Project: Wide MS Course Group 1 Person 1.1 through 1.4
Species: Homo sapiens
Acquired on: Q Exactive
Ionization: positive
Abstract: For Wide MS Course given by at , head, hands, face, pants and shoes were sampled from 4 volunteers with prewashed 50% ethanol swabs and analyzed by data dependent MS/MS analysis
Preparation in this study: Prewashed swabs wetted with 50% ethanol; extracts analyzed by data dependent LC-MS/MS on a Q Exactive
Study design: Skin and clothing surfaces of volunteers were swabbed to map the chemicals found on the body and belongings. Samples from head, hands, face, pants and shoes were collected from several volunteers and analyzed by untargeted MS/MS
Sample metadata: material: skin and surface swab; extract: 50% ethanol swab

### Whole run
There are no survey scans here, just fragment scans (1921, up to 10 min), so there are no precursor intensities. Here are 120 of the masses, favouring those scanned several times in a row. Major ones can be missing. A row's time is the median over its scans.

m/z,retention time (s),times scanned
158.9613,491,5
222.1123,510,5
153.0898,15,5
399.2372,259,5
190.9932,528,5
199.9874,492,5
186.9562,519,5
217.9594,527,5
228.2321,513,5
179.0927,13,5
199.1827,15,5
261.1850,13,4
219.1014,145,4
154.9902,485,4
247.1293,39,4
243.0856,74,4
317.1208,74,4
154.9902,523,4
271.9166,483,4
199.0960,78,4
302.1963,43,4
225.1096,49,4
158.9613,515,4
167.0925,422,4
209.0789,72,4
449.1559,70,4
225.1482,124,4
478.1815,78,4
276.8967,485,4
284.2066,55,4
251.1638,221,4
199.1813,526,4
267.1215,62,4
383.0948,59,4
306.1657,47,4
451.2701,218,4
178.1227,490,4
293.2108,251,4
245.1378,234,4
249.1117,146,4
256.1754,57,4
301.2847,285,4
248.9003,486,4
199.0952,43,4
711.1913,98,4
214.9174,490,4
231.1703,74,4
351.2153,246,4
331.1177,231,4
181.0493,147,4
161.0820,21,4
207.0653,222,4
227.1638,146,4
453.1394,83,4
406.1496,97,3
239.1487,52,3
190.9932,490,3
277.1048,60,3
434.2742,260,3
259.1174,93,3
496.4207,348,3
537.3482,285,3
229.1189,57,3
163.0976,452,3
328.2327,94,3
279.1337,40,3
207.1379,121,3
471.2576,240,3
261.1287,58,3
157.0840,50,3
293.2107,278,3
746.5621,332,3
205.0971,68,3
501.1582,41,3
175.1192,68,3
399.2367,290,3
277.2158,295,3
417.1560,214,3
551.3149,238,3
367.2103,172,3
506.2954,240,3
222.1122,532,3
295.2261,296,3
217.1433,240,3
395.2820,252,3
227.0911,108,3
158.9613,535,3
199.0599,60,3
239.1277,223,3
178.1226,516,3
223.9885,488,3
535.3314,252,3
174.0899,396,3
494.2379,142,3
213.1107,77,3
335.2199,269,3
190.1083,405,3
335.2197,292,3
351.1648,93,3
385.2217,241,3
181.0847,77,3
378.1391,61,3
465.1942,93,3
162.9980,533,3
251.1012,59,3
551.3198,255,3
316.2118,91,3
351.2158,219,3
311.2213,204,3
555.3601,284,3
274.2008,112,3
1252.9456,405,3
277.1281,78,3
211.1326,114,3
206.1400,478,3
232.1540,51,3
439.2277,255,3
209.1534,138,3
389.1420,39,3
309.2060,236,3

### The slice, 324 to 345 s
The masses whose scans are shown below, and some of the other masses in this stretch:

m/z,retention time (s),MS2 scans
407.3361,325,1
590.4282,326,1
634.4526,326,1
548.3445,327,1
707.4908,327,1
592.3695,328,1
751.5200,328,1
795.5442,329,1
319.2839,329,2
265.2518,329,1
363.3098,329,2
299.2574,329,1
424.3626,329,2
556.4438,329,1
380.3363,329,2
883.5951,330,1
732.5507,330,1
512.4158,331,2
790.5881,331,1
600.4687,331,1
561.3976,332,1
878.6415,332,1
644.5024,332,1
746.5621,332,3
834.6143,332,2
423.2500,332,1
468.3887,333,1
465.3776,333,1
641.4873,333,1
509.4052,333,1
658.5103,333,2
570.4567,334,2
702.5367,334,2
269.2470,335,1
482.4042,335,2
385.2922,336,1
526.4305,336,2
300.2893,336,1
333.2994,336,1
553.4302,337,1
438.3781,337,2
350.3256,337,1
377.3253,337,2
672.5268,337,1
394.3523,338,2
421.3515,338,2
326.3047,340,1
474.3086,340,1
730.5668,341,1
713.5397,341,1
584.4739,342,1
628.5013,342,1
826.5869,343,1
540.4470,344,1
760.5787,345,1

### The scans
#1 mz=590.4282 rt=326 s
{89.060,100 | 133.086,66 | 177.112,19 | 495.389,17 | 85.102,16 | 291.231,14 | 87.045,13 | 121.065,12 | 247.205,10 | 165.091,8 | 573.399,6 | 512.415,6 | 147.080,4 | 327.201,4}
[M+NH4]+ of C31H56O9; a weak lead is CCCCCCCCCc1ccc(OCCOCCOCCOCCOCCOCCOCCOCCO)cc1 or something close to it. Class: Phenol ethers.
Peaks:
573.399 C31H57O9+ (NH3 lost)
495.389 C26H55O8+ (C5H5NO lost)
327.201 C14H31O8+
291.231 C19H31O2+
247.205 C17H27O+
165.091 C10H13O2+
147.080 C10H11O+
121.065 C8H9O+
87.045 C4H7O2+
85.102 C6H13+
Ranked candidates for C31H56O9 [M+NH4]+:
CCCCCCCCCc1ccc(OCCOCCOCCOCCOCCOCCOCCOCCO)cc1, p=0.34
CCCCCCCCCc1ccccc1OCCOCCOCCOCCOCCOCCOCCOCCO, p=0.07
CCCCCCC(C)(C)c1ccc(OCCOCCOCCOCCOCCOCCOCCOCCO)cc1, p=0.04
not listed, p=0.55

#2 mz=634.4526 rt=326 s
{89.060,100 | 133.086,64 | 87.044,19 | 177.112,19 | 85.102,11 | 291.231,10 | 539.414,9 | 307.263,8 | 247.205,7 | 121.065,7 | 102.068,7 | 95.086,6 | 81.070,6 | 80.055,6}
[M+NH4]+ of C33H60O10. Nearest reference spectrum Nonoxynol-9, CCCCCCCCCc1ccc(OCCOCCOCCOCCOCCOCCOCCOCCOCCO)cc1; the fit is partial, so an isomer is as likely. (Benzenoids / Phenol ethers).
Peaks:
291.231 C19H31O2+
247.205 C17H27O+
177.112 C8H17O4+
133.086 C6H13O3+
121.065 C8H9O+
89.060 C4H9O2+
87.044 C4H7O2+
85.102 C6H13+

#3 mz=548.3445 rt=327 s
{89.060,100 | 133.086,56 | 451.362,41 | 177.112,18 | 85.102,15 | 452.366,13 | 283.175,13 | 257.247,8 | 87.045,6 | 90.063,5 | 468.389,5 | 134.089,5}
[M+NH4]+ of C24H50O10S; a weak lead is CCCCCCCCCCCCOCCOCCOCCOCCOCCOCCOS(=O)(=O)O or something close to it. Class: Organic sulfuric acids and derivatives.
Peaks:
451.362 C24H51O7+ (H3NO3S lost)
283.175 C12H27O7+
257.247 C16H33O2+
177.112 C8H17O4+
133.086 C6H13O3+
89.060 C4H9O2+
87.045 C4H7O2+
85.102 C6H13+

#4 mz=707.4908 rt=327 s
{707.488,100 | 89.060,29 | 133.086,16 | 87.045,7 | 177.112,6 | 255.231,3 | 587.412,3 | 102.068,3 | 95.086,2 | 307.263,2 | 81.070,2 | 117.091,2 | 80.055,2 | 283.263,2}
Best ion formula, uncertain: C35H72NaO12+. Another ion of the same compound would help confirm this.
Peaks:
707.488 C35H72NaO12+ precursor
587.412 C30H60NaO9+
307.263 C20H35O2+
283.263 C18H35O2+
255.231 C16H31O2+
177.112 C8H17O4+
133.086 C6H13O3+
117.091 C6H13O2+
95.086 C7H11+
89.060 C4H9O2+
87.045 C4H7O2+
81.070 C6H9+

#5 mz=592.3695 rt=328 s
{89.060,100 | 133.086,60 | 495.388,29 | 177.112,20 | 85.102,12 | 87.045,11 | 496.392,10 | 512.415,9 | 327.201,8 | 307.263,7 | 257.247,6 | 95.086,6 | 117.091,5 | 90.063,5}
[M+NH4]+ of C26H54O11S; a weak lead is CCCCCCCCCCCCOCCOCCOCCOCCOCCOCCOCCOS(=O)(=O)O or something close to it. Class: Organic sulfuric acids and derivatives.
Peaks:
495.388 C26H55O8+ (H3NO3S lost)
327.201 C14H31O8+
307.263 C20H35O2+
257.247 C16H33O2+
177.112 C8H17O4+
133.086 C6H13O3+
117.091 C6H13O2+
95.086 C7H11+
89.060 C4H9O2+
87.045 C4H7O2+
85.102 C6H13+

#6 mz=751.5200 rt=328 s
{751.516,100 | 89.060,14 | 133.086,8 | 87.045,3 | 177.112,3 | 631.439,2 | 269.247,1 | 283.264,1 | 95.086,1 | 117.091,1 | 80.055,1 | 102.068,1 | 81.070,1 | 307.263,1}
Low-mass fragments fit 133.086 C6H13O3+, 117.091 C6H13O2+, 95.086 C7H11+, 89.060 C4H9O2+, 87.045 C4H7O2+, 81.070 C6H9+. Possible markers: 133.086 (polyethylene glycol unit), 89.060 (polyethylene glycol unit). Tentative formulas, best first: C40H71N4O9+ 0.13.

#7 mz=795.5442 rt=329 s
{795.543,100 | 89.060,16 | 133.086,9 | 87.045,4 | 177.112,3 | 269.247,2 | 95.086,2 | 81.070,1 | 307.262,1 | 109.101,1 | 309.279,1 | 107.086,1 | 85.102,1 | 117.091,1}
Best ion formula, uncertain: C39H80NaO14+. Another ion of the same compound would help confirm this.
Peaks:
795.543 C39H80NaO14+ precursor
309.279 C20H37O2+
307.262 C20H35O2+
269.247 C17H33O2+
177.112 C8H17O4+
133.086 C6H13O3+
117.091 C6H13O2+
109.101 C8H13+
107.086 C8H11+
95.086 C7H11+
89.060 C4H9O2+
87.045 C4H7O2+
85.102 C6H13+
81.070 C6H9+

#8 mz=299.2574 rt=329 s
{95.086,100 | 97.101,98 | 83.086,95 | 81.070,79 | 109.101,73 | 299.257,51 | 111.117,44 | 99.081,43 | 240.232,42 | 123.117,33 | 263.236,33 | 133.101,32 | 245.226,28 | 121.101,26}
Ion C18H35O3+, likely [M+H]+ of C18H34O3; structure open.
Peaks:
299.257 C18H35O3+ precursor
263.236 C18H31O+ (2 H2O lost)
245.226 C18H29+ (3 H2O lost)
133.101 C10H13+
123.117 C9H15+
121.101 C9H13+
111.117 C8H15+
109.101 C8H13+
99.081 C6H11O+
97.101 C7H13+
95.086 C7H11+
83.086 C6H11+
81.070 C6H9+
Ranked candidates for C18H34O3 [M+H]+:
FA 18:1+1O, CCCCCCCCC1OC1CCCCCCCC(=O)O, p=0.31
10-Oxooctadecanoic acid, CCCCCCCCC(=O)CCCCCCCCC(=O)O, p=0.05
12-Oxooctadecanoic acid, CCCCCCC(=O)CCCCCCCCCCC(=O)O, p=0.04
not listed, p=0.60

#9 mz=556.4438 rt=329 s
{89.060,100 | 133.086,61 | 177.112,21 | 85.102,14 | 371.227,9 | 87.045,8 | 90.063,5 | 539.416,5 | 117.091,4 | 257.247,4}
[M+NH4]+ of C28H58O9; a weak lead is Octaethylene glycol monododecyl ether, CCCCCCCCCCCCOCCOCCOCCOCCOCCOCCOCCOCCO or something close to it. Class: Organooxygen compounds.
Peaks:
539.416 C28H59O9+ (NH3 lost)
371.227 C16H35O9+
257.247 C16H33O2+
177.112 C8H17O4+
133.086 C6H13O3+
117.091 C6H13O2+
89.060 C4H9O2+
87.045 C4H7O2+
85.102 C6H13+

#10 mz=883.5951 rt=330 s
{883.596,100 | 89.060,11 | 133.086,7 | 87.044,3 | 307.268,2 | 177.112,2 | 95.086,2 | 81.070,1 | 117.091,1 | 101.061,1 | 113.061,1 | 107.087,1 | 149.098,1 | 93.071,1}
Best ion formula, uncertain: C43H88NaO16+. Another ion of the same compound would help confirm this.
Peaks:
883.596 C43H88NaO16+ precursor
177.112 C8H17O4+
133.086 C6H13O3+
117.091 C6H13O2+
95.086 C7H11+
89.060 C4H9O2+
87.044 C4H7O2+
81.070 C6H9+

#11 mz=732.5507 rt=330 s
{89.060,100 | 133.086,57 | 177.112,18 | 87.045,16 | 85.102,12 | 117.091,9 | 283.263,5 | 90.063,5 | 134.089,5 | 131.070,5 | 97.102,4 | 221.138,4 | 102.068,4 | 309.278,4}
Low-mass fragments fit 133.086 C6H13O3+, 117.091 C6H13O2+, 89.060 C4H9O2+, 87.045 C4H7O2+, 85.102 C6H13+. Possible markers: 133.086 (polyethylene glycol unit), 89.060 (polyethylene glycol unit). Tentative formulas, best first: C40H79NO8P+ 0.31.

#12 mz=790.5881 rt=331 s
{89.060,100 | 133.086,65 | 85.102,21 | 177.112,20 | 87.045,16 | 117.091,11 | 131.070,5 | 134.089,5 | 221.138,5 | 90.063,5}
Ion C39H84NO14+, likely [M+NH4]+ of C39H80O14; structure open.
Peaks:
221.138 C10H21O5+
177.112 C8H17O4+
133.086 C6H13O3+
131.070 C6H11O3+
117.091 C6H13O2+
89.060 C4H9O2+
87.045 C4H7O2+
85.102 C6H13+
Ranked candidates for C39H80O14 [M+NH4]+:
CCCCCCCCCCCCCOCCOCCOCCOCCOCCOCCOCCOCCOCCOCCOCCOCCOCCO, p=0.45
CC(C)CCCCCCCCCCOCCOCCOCCOCCOCCOCCOCCOCCOCCOCCOCCOCCOCCO, p=0.05
not listed, p=0.50

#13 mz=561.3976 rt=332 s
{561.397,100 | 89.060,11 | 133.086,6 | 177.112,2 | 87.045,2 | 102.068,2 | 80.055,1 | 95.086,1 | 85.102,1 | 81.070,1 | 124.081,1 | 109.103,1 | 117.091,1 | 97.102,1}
Appears at about the same time as scan 9, and the two masses fit one molecule, C28H58O9, as [M+NH4]+ there and [M+Na]+ here. [M+Na]+ of C28H58O9; a weak lead is Octaethylene glycol monododecyl ether, CCCCCCCCCCCCOCCOCCOCCOCCOCCOCCOCCOCCO or something close to it. Another ion of the same compound would help confirm this.
Peaks:
561.397 C28H58NaO9+ precursor
177.112 C8H17O4+
133.086 C6H13O3+
117.091 C6H13O2+
97.102 C7H13+
95.086 C7H11+
89.060 C4H9O2+
87.045 C4H7O2+
85.102 C6H13+
81.070 C6H9+

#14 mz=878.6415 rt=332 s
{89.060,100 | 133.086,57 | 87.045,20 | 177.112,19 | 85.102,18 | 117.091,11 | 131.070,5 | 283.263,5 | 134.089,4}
Ion C43H92NO16+, likely [M+NH4]+ of C43H88O16; structure open.
Peaks:
283.263 C18H35O2+
177.112 C8H17O4+
133.086 C6H13O3+
131.070 C6H11O3+
117.091 C6H13O2+
89.060 C4H9O2+
87.045 C4H7O2+
85.102 C6H13+
Ranked candidates for C43H88O16 [M+NH4]+:
CCCCCCCCCCCCCOCCOCCOCCOCCOCCOCCOCCOCCOCCOCCOCCOCCOCCOCCOCCO, p=0.36
CC(C)CCCCCCCCCCOCCOCCOCCOCCOCCOCCOCCOCCOCCOCCOCCOCCOCCOCCOCCO, p=0.07
not listed, p=0.57

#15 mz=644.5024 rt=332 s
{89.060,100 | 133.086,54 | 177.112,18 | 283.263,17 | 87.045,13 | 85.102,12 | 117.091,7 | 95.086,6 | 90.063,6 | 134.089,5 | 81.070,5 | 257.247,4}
Low-mass fragments fit 133.086 C6H13O3+, 117.091 C6H13O2+, 95.086 C7H11+, 89.060 C4H9O2+, 87.045 C4H7O2+, 85.102 C6H13+. Possible markers: 133.086 (polyethylene glycol unit), 89.060 (polyethylene glycol unit).

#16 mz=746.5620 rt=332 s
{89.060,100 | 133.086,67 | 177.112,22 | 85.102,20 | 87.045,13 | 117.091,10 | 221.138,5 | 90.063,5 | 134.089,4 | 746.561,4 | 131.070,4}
[M+NH4]+ of C37H76O13; a weak lead is CCCCCCCCCCCCCOCCOCCOCCOCCOCCOCCOCCOCCOCCOCCOCCOCCO or something close to it.
Peaks:
746.561 C37H80NO13+ precursor
221.138 C10H21O5+
177.112 C8H17O4+
133.086 C6H13O3+
131.070 C6H11O3+
117.091 C6H13O2+
89.060 C4H9O2+
87.045 C4H7O2+
85.102 C6H13+
Ranked candidates for C37H76O13 [M+NH4]+:
CCCCCCCCCCCCCOCCOCCOCCOCCOCCOCCOCCOCCOCCOCCOCCOCCO, p=0.37
CC(C)CCCCCCCCCCOCCOCCOCCOCCOCCOCCOCCOCCOCCOCCOCCOCCO, p=0.04
not listed, p=0.59

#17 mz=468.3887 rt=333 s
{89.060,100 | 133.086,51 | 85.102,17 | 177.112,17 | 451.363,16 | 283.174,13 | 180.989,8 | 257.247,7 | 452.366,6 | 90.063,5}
Ion C24H54NO7+, likely [M+NH4]+ of C24H50O7; structure open. Class: Organooxygen compounds.
Peaks:
451.363 C24H51O7+ (NH3 lost)
283.174 C12H27O7+
257.247 C16H33O2+
85.102 C6H13+
Ranked candidates for C24H50O7 [M+NH4]+:
Hexaethylene glycol monododecyl ether, CCCCCCCCCCCCOCCOCCOCCOCCOCCOCCO, p=0.38
CCCCCCCCCCC(C)OCCOCCOCCOCCOCCOCCO (in silico), p=0.05
not listed, p=0.57

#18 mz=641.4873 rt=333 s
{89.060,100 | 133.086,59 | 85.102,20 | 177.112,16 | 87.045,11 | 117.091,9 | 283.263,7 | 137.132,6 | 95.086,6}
Low-mass fragments fit 137.132 C10H17+, 133.086 C6H13O3+, 117.091 C6H13O2+, 95.086 C7H11+, 89.060 C4H9O2+, 87.045 C4H7O2+, 85.102 C6H13+. Possible markers: 133.086 (polyethylene glycol unit), 89.060 (polyethylene glycol unit).

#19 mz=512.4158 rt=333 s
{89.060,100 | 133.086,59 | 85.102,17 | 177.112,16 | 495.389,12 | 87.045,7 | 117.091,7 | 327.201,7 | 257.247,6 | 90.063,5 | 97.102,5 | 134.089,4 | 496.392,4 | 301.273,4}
[M+NH4]+ of C26H54O8; a weak lead is Dodecylheptaglycol, CCCCCCCCCCCCOCCOCCOCCOCCOCCOCCOCCO or something close to it. Class: Organooxygen compounds.
Peaks:
495.389 C26H55O8+ (NH3 lost)
327.201 C14H31O8+
257.247 C16H33O2+
177.112 C8H17O4+
133.086 C6H13O3+
117.091 C6H13O2+
97.102 C7H13+
89.060 C4H9O2+
87.045 C4H7O2+
85.102 C6H13+

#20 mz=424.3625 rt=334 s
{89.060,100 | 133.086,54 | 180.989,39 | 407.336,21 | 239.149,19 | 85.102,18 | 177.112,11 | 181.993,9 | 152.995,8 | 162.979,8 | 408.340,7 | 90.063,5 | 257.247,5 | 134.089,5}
[M+NH4]+ of C22H46O6; a weak lead is Laureth-5, CCCCCCCCCCCCOCCOCCOCCOCCOCCO or something close to it. Class: Organooxygen compounds.
Peaks:
407.336 C22H47O6+ (NH3 lost)
239.149 C10H23O6+
85.102 C6H13+

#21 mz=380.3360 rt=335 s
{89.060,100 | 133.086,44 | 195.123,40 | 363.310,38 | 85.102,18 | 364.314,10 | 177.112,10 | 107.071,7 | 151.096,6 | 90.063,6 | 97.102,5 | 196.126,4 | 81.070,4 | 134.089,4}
Likely 3,6,9,12-Tetraoxatetracosan-1-ol, CCCCCCCCCCCCOCCOCCOCCOCCO or a close isomer (C20H42O5, [M+NH4]+). Class: Organooxygen compounds.
Peaks:
363.310 C20H43O5+ (NH3 lost)
195.123 C8H19O5+
151.096 C6H15O4+
107.071 C4H11O3+
97.102 C7H13+
85.102 C6H13+
81.070 C6H9+

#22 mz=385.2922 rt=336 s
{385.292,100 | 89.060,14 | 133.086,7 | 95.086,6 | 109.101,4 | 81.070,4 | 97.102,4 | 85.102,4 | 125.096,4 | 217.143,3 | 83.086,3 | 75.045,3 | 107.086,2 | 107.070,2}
Best ion formula, uncertain: C20H42NaO5+.
Peaks:
385.292 C20H42NaO5+ precursor
217.143 C11H21O4+
125.096 C8H13O+
109.101 C8H13+
107.086 C8H11+
107.070 C4H11O3+
97.102 C7H13+
95.086 C7H11+
85.102 C6H13+
83.086 C6H11+
81.070 C6H9+
75.045 C3H7O2+

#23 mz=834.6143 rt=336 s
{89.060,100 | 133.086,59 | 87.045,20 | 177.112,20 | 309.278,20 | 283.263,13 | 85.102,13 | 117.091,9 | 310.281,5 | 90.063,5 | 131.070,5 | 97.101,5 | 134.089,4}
[M+NH4]+ of C41H84O15; a weak lead is CCCCCCCCCCCCCOCCOCCOCCOCCOCCOCCOCCOCCOCCOCCOCCOCCOCCOCCO or something close to it. Class: Organooxygen compounds.
Peaks:
309.278 C20H37O2+
283.263 C18H35O2+
177.112 C8H17O4+
133.086 C6H13O3+
131.070 C6H11O3+
117.091 C6H13O2+
97.101 C7H13+
89.060 C4H9O2+
87.045 C4H7O2+
85.102 C6H13+
Ranked candidates for C41H84O15 [M+NH4]+:
CCCCCCCCCCCCCOCCOCCOCCOCCOCCOCCOCCOCCOCCOCCOCCOCCOCCOCCO, p=0.37
CC(C)CCCCCCCCCCOCCOCCOCCOCCOCCOCCOCCOCCOCCOCCOCCOCCOCCOCCO, p=0.05
not listed, p=0.58

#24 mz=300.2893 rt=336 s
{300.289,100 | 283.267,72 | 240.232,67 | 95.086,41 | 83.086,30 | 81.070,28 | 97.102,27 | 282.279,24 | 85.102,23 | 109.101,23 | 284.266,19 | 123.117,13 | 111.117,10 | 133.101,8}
Composition C18H38NO2+; not identified further.
Peaks:
300.289 C18H38NO2+ precursor
282.279 C18H36NO+ (H2O lost)
240.232 C15H30NO+ (C3H8O lost)
133.101 C10H13+
123.117 C9H15+
111.117 C8H15+
109.101 C8H13+
97.102 C7H13+
95.086 C7H11+
85.102 C6H13+
83.086 C6H11+
81.070 C6H9+

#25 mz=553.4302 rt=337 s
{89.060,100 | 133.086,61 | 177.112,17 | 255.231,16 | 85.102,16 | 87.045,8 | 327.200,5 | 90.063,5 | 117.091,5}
Ion C29H61O9+, likely [M+H]+ of C29H60O9; structure open. Class: Organooxygen compounds.
Peaks:
327.200 C14H31O8+
255.231 C16H31O2+
177.112 C8H17O4+
133.086 C6H13O3+
117.091 C6H13O2+
89.060 C4H9O2+
87.045 C4H7O2+
85.102 C6H13+
Ranked candidates for C29H60O9 [M+H]+:
CCCCCCCCCCCCCOCCOCCOCCOCCOCCOCCOCCOCCO, p=0.28
not listed, p=0.72

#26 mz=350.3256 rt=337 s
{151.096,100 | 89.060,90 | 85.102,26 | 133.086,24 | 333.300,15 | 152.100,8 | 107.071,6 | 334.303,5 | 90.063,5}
[M+NH4]+ of C19H40O4; a weak lead is 2-[2-(2-tridecoxyethoxy)ethoxy]ethanol, CCCCCCCCCCCCCOCCOCCOCCO or something close to it. Class: Organooxygen compounds.
Peaks:
333.300 C19H41O4+ (NH3 lost)
151.096 C6H15O4+
107.071 C4H11O3+
85.102 C6H13+

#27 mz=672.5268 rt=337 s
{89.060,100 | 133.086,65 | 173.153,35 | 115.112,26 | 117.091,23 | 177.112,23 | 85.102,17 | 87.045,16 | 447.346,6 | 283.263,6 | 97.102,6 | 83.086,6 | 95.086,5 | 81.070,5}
Best ion formula, uncertain: C34H74NO11+. A better scan would help confirm this.
Peaks:
283.263 C18H35O2+
177.112 C8H17O4+
173.153 C10H21O2+
133.086 C6H13O3+
117.091 C6H13O2+
115.112 C7H15O+
97.102 C7H13+
95.086 C7H11+
89.060 C4H9O2+
87.045 C4H7O2+
85.102 C6H13+
83.086 C6H11+
81.070 C6H9+
Ranked candidates for C34H70O11 [M+NH4]+:
CCCCCCCCCCCCCCOCCOCCOCCOCCOCCOCCOCCOCCOCCOCCO, p=0.11
not listed, p=0.89

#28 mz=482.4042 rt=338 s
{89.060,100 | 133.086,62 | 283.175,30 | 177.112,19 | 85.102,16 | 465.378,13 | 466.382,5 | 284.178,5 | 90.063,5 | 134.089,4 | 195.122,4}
Ion C25H56NO7+, likely [M+NH4]+ of C25H52O7; structure open. Class: Organooxygen compounds.
Peaks:
465.378 C25H53O7+ (NH3 lost)
283.175 C12H27O7+
195.122 C8H19O5+
85.102 C6H13+
Ranked candidates for C25H52O7 [M+NH4]+:
CCCCCCCCCCCCCOCCOCCOCCOCCOCCOCCO, p=0.27
CCCCCCCCCCCC(C)OCCOCCOCCOCCOCCOCCO (in silico), p=0.08
not listed, p=0.65

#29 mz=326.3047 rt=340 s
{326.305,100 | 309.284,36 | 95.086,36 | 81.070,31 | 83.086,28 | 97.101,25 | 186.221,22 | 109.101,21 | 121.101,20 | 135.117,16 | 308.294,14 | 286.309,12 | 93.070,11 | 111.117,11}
Composition C20H40NO2+; not identified further.
Peaks:
326.305 C20H40NO2+ precursor
308.294 C20H38NO+ (H2O lost)
186.221 C12H28N+
135.117 C10H15+
121.101 C9H13+
111.117 C8H15+
109.101 C8H13+
97.101 C7H13+
95.086 C7H11+
93.070 C7H9+
83.086 C6H11+
81.070 C6H9+

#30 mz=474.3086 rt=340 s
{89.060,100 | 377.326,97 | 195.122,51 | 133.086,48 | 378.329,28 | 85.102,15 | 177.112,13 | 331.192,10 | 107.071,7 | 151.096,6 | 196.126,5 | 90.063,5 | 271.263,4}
[M+NH4]+ of C21H44O8S; a weak lead is CCCCCCCCCCCCCOCCOCCOCCOCCOS(=O)(=O)O or something close to it. Class: Organic sulfuric acids and derivatives.
Peaks:
377.326 C21H45O5+ (H3NO3S lost)
271.263 C17H35O2+
195.122 C8H19O5+
177.112 C8H17O4+
151.096 C6H15O4+
133.086 C6H13O3+
107.071 C4H11O3+
89.060 C4H9O2+
85.102 C6H13+

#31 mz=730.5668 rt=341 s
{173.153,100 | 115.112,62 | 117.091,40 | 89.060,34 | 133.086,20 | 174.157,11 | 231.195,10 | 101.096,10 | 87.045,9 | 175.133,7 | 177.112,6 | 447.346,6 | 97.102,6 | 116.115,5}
[M+NH4]+ of C37H76O12; a weak lead is CCCCCCCCCCCCCCCOCCOCCOCCOCCOCCOCCOCCOCCOCCOCCOCCO or something close to it. A better scan would help confirm this.
Peaks:
231.195 C13H27O3+
177.112 C8H17O4+
175.133 C9H19O3+
173.153 C10H21O2+
133.086 C6H13O3+
117.091 C6H13O2+
115.112 C7H15O+
101.096 C6H13O+
97.102 C7H13+
89.060 C4H9O2+
87.045 C4H7O2+
Ranked candidates for C37H76O12 [M+NH4]+:
CCCCCCCCCCCCCCCOCCOCCOCCOCCOCCOCCOCCOCCOCCOCCOCCO, p=0.30
not listed, p=0.70

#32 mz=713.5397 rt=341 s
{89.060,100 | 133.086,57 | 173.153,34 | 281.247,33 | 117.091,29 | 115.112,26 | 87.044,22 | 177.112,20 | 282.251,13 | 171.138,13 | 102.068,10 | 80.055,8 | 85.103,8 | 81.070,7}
Comes out with scan 31, and together they fit one molecule, C37H76O12, as [M+NH4]+ there and [M+H]+ here. So this ion is probably C37H77O12+.
Peaks:
281.247 C18H33O2+
177.112 C8H17O4+
173.153 C10H21O2+
171.138 C10H19O2+
133.086 C6H13O3+
117.091 C6H13O2+
115.112 C7H15O+
89.060 C4H9O2+
87.044 C4H7O2+
81.070 C6H9+

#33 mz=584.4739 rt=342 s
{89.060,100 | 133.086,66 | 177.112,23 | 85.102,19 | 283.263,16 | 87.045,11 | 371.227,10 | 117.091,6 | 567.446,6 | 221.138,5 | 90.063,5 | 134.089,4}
[M+NH4]+ of C30H62O9; a weak lead is CCCCCCCCCCCCCCOCCOCCOCCOCCOCCOCCOCCOCCO or something close to it. Class: Organooxygen compounds.
Peaks:
567.446 C30H63O9+ (NH3 lost)
371.227 C16H35O9+
283.263 C18H35O2+
221.138 C10H21O5+
177.112 C8H17O4+
133.086 C6H13O3+
117.091 C6H13O2+
89.060 C4H9O2+
87.045 C4H7O2+
85.102 C6H13+

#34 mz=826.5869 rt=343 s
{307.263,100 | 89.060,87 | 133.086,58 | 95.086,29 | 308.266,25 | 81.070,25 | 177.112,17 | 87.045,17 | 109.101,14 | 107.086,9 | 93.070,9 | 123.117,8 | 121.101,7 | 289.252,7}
Ion C42H84NO14+, likely [M+NH4]+ of C42H80O14; structure open.
Peaks:
307.263 C20H35O2+
289.252 C20H33O+
177.112 C8H17O4+
133.086 C6H13O3+
123.117 C9H15+
121.101 C9H13+
109.101 C8H13+
107.086 C8H11+
95.086 C7H11+
93.070 C7H9+
89.060 C4H9O2+
87.045 C4H7O2+
81.070 C6H9+
Ranked candidates for C42H80O14 [M+NH4]+:
CCCCCC=CCC=CCCCCCCCC(=O)OCCOCCOCCOCCOCCOCCOCCOCCOCCOCCOCCOCCO (in silico), p=0.18
not listed, p=0.82

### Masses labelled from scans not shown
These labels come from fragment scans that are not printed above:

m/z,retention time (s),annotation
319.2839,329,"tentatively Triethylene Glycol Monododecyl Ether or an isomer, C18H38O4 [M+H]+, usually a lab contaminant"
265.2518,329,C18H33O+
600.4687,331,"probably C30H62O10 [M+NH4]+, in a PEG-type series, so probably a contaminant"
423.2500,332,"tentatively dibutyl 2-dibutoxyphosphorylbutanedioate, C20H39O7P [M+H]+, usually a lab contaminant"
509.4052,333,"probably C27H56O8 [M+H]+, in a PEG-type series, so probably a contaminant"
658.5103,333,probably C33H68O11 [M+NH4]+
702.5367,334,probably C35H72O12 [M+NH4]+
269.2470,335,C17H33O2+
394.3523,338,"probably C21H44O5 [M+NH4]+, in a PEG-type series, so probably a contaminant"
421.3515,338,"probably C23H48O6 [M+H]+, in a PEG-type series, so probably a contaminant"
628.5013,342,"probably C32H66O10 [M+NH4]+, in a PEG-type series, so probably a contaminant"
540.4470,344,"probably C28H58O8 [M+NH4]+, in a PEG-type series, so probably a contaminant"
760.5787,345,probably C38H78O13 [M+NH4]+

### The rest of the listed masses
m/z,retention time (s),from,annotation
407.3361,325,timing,"probably [M+H]+ of the molecule that gives 424.3626 (tentatively Laureth-5 or an isomer), usually a lab contaminant"
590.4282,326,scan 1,"tentatively CCCCCCCCCc1ccc(OCCOCCOCCOCCOCCOCCOCCOCCO)cc1 or an isomer, C31H56O9 [M+NH4]+, usually a lab contaminant"
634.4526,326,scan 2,"tentatively Nonoxynol-9 or an isomer, C33H60O10 [M+NH4]+, usually a lab contaminant"
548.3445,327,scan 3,"tentatively CCCCCCCCCCCCOCCOCCOCCOCCOCCOCCOS(=O)(=O)O or an isomer, C24H50O10S [M+NH4]+, usually a lab contaminant"
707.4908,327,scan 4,tentatively C35H72NaO12+
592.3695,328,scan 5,"tentatively CCCCCCCCCCCCOCCOCCOCCOCCOCCOCCOCCOS(=O)(=O)O or an isomer, C26H54O11S [M+NH4]+, usually a lab contaminant"
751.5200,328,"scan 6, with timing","probably [M+Na]+ of the molecule that gives 746.5621 (C37H76O13), usually a lab contaminant"
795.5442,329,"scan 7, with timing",probably [M+Na]+ of the molecule that gives 790.5881 (C39H80O14)
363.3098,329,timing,"probably [M+H]+ of the molecule that gives 380.3363 (likely 3,6,9,12-Tetraoxatetracosan-1-ol or an isomer), usually a lab contaminant"
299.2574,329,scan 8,probably C18H34O3 [M+H]+
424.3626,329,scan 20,"tentatively Laureth-5 or an isomer, C22H46O6 [M+NH4]+, usually a lab contaminant"
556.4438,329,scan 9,"tentatively Octaethylene glycol monododecyl ether or an isomer, C28H58O9 [M+NH4]+, usually a lab contaminant"
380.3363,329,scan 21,"likely 3,6,9,12-Tetraoxatetracosan-1-ol or an isomer, C20H42O5 [M+NH4]+, usually a lab contaminant"
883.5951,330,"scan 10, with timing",probably [M+Na]+ of the molecule that gives 878.6415 (C43H88O16)
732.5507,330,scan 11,no label
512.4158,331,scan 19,"tentatively Dodecylheptaglycol or an isomer, C26H54O8 [M+NH4]+, usually a lab contaminant"
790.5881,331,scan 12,probably C39H80O14 [M+NH4]+
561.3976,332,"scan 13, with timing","probably [M+Na]+ of the molecule that gives 556.4438 (tentatively Octaethylene glycol monododecyl ether or an isomer), usually a lab contaminant"
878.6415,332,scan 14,probably C43H88O16 [M+NH4]+
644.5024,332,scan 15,no label
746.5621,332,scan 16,"tentatively CCCCCCCCCCCCCOCCOCCOCCOCCOCCOCCOCCOCCOCCOCCOCCOCCO or an isomer, C37H76O13 [M+NH4]+, usually a lab contaminant"
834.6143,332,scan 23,"tentatively CCCCCCCCCCCCCOCCOCCOCCOCCOCCOCCOCCOCCOCCOCCOCCOCCOCCOCCO or an isomer, C41H84O15 [M+NH4]+, usually a lab contaminant"
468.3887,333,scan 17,"probably C24H50O7 [M+NH4]+, in a PEG-type series, so probably a contaminant"
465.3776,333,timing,"probably [M+H]+ of the molecule that gives 482.4042 (C25H52O7), in a PEG-type series, so probably a contaminant"
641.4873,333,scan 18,no label
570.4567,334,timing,"probably [M+NH4]+ of the molecule that gives 553.4302 (C29H60O9), in a PEG-type series, so probably a contaminant"
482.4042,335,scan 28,"probably C25H52O7 [M+NH4]+, in a PEG-type series, so probably a contaminant"
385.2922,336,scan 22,tentatively C20H42NaO5+
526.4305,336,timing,"probably [M+NH4]+ of the molecule that gives 509.4052 (C27H56O8), in a PEG-type series, so probably a contaminant"
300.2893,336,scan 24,C18H38NO2+
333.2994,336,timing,"probably [M+H]+ of the molecule that gives 350.3256 (tentatively 2-[2-(2-tridecoxyethoxy)ethoxy]ethanol or an isomer), usually a lab contaminant"
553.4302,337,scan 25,"probably C29H60O9 [M+H]+, in a PEG-type series, so probably a contaminant"
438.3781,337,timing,"probably [M+NH4]+ of the molecule that gives 421.3515 (C23H48O6), in a PEG-type series, so probably a contaminant"
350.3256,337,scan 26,"tentatively 2-[2-(2-tridecoxyethoxy)ethoxy]ethanol or an isomer, C19H40O4 [M+NH4]+, usually a lab contaminant"
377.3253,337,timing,"probably [M+H]+ of the molecule that gives 394.3523 (C21H44O5), in a PEG-type series, so probably a contaminant"
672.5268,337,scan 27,"tentatively C34H74NO11+, in a PEG-type series, so probably a contaminant"
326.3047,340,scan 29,C20H40NO2+
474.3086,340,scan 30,"tentatively CCCCCCCCCCCCCOCCOCCOCCOCCOS(=O)(=O)O or an isomer, C21H44O8S [M+NH4]+, usually a lab contaminant"
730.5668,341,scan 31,"tentatively CCCCCCCCCCCCCCCOCCOCCOCCOCCOCCOCCOCCOCCOCCOCCOCCO or an isomer, C37H76O12 [M+NH4]+, usually a lab contaminant"
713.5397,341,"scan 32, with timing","probably [M+H]+ of the molecule that gives 730.5668 (C37H76O12), usually a lab contaminant"
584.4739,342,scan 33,"tentatively CCCCCCCCCCCCCCOCCOCCOCCOCCOCCOCCOCCOCCO or an isomer, C30H62O9 [M+NH4]+, usually a lab contaminant"
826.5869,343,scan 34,probably C42H80O14 [M+NH4]+

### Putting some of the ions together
- At 329 s, 2 masses probably come from one molecule, tentatively Laureth-5 or an isomer (C22H46O6), usually a lab contaminant: 424.3626 [M+NH4]+ and 407.3361 [M+H]+.
- At 329 s, 2 masses probably come from one molecule, tentatively Octaethylene glycol monododecyl ether or an isomer (C28H58O9), usually a lab contaminant: 556.4438 [M+NH4]+ and 561.3976 [M+Na]+.
- At 329 s, 2 masses probably come from one molecule, likely 3,6,9,12-Tetraoxatetracosan-1-ol or an isomer (C20H42O5), usually a lab contaminant: 380.3363 [M+NH4]+ and 363.3098 [M+H]+.
- At 331 s, 2 masses probably come from one molecule, C39H80O14: 790.5881 [M+NH4]+ and 795.5442 [M+Na]+.
- At 332 s, 2 masses probably come from one molecule, C43H88O16: 878.6415 [M+NH4]+ and 883.5951 [M+Na]+.
- At 332 s, 2 masses probably come from one molecule, tentatively CCCCCCCCCCCCCOCCOCCOCCOCCOCCOCCOCCOCCOCCOCCOCCOCCO or an isomer (C37H76O13), usually a lab contaminant: 746.5621 [M+NH4]+ and 751.5200 [M+Na]+.
- At 333 s, 2 masses probably come from one molecule, C27H56O8, in a PEG-type series, so probably a contaminant: 509.4052 [M+H]+ and 526.4305 [M+NH4]+.
- At 335 s, 2 masses probably come from one molecule, C25H52O7, in a PEG-type series, so probably a contaminant: 482.4042 [M+NH4]+ and 465.3776 [M+H]+.
- At 337 s, 2 masses probably come from one molecule, C29H60O9, in a PEG-type series, so probably a contaminant: 553.4302 [M+H]+ and 570.4567 [M+NH4]+.
- At 337 s, 2 masses probably come from one molecule, tentatively 2-[2-(2-tridecoxyethoxy)ethoxy]ethanol or an isomer (C19H40O4), usually a lab contaminant: 350.3256 [M+NH4]+ and 333.2994 [M+H]+.
- At 338 s, 2 masses probably come from one molecule, C21H44O5, in a PEG-type series, so probably a contaminant: 394.3523 [M+NH4]+ and 377.3253 [M+H]+.
- At 338 s, 2 masses probably come from one molecule, C23H48O6, in a PEG-type series, so probably a contaminant: 421.3515 [M+H]+ and 438.3781 [M+NH4]+.
- At 341 s, 2 masses probably come from one molecule, tentatively CCCCCCCCCCCCCCCOCCOCCOCCOCCOCCOCCOCCOCCOCCOCCOCCO or an isomer (C37H76O12), usually a lab contaminant: 730.5668 [M+NH4]+ and 713.5397 [M+H]+.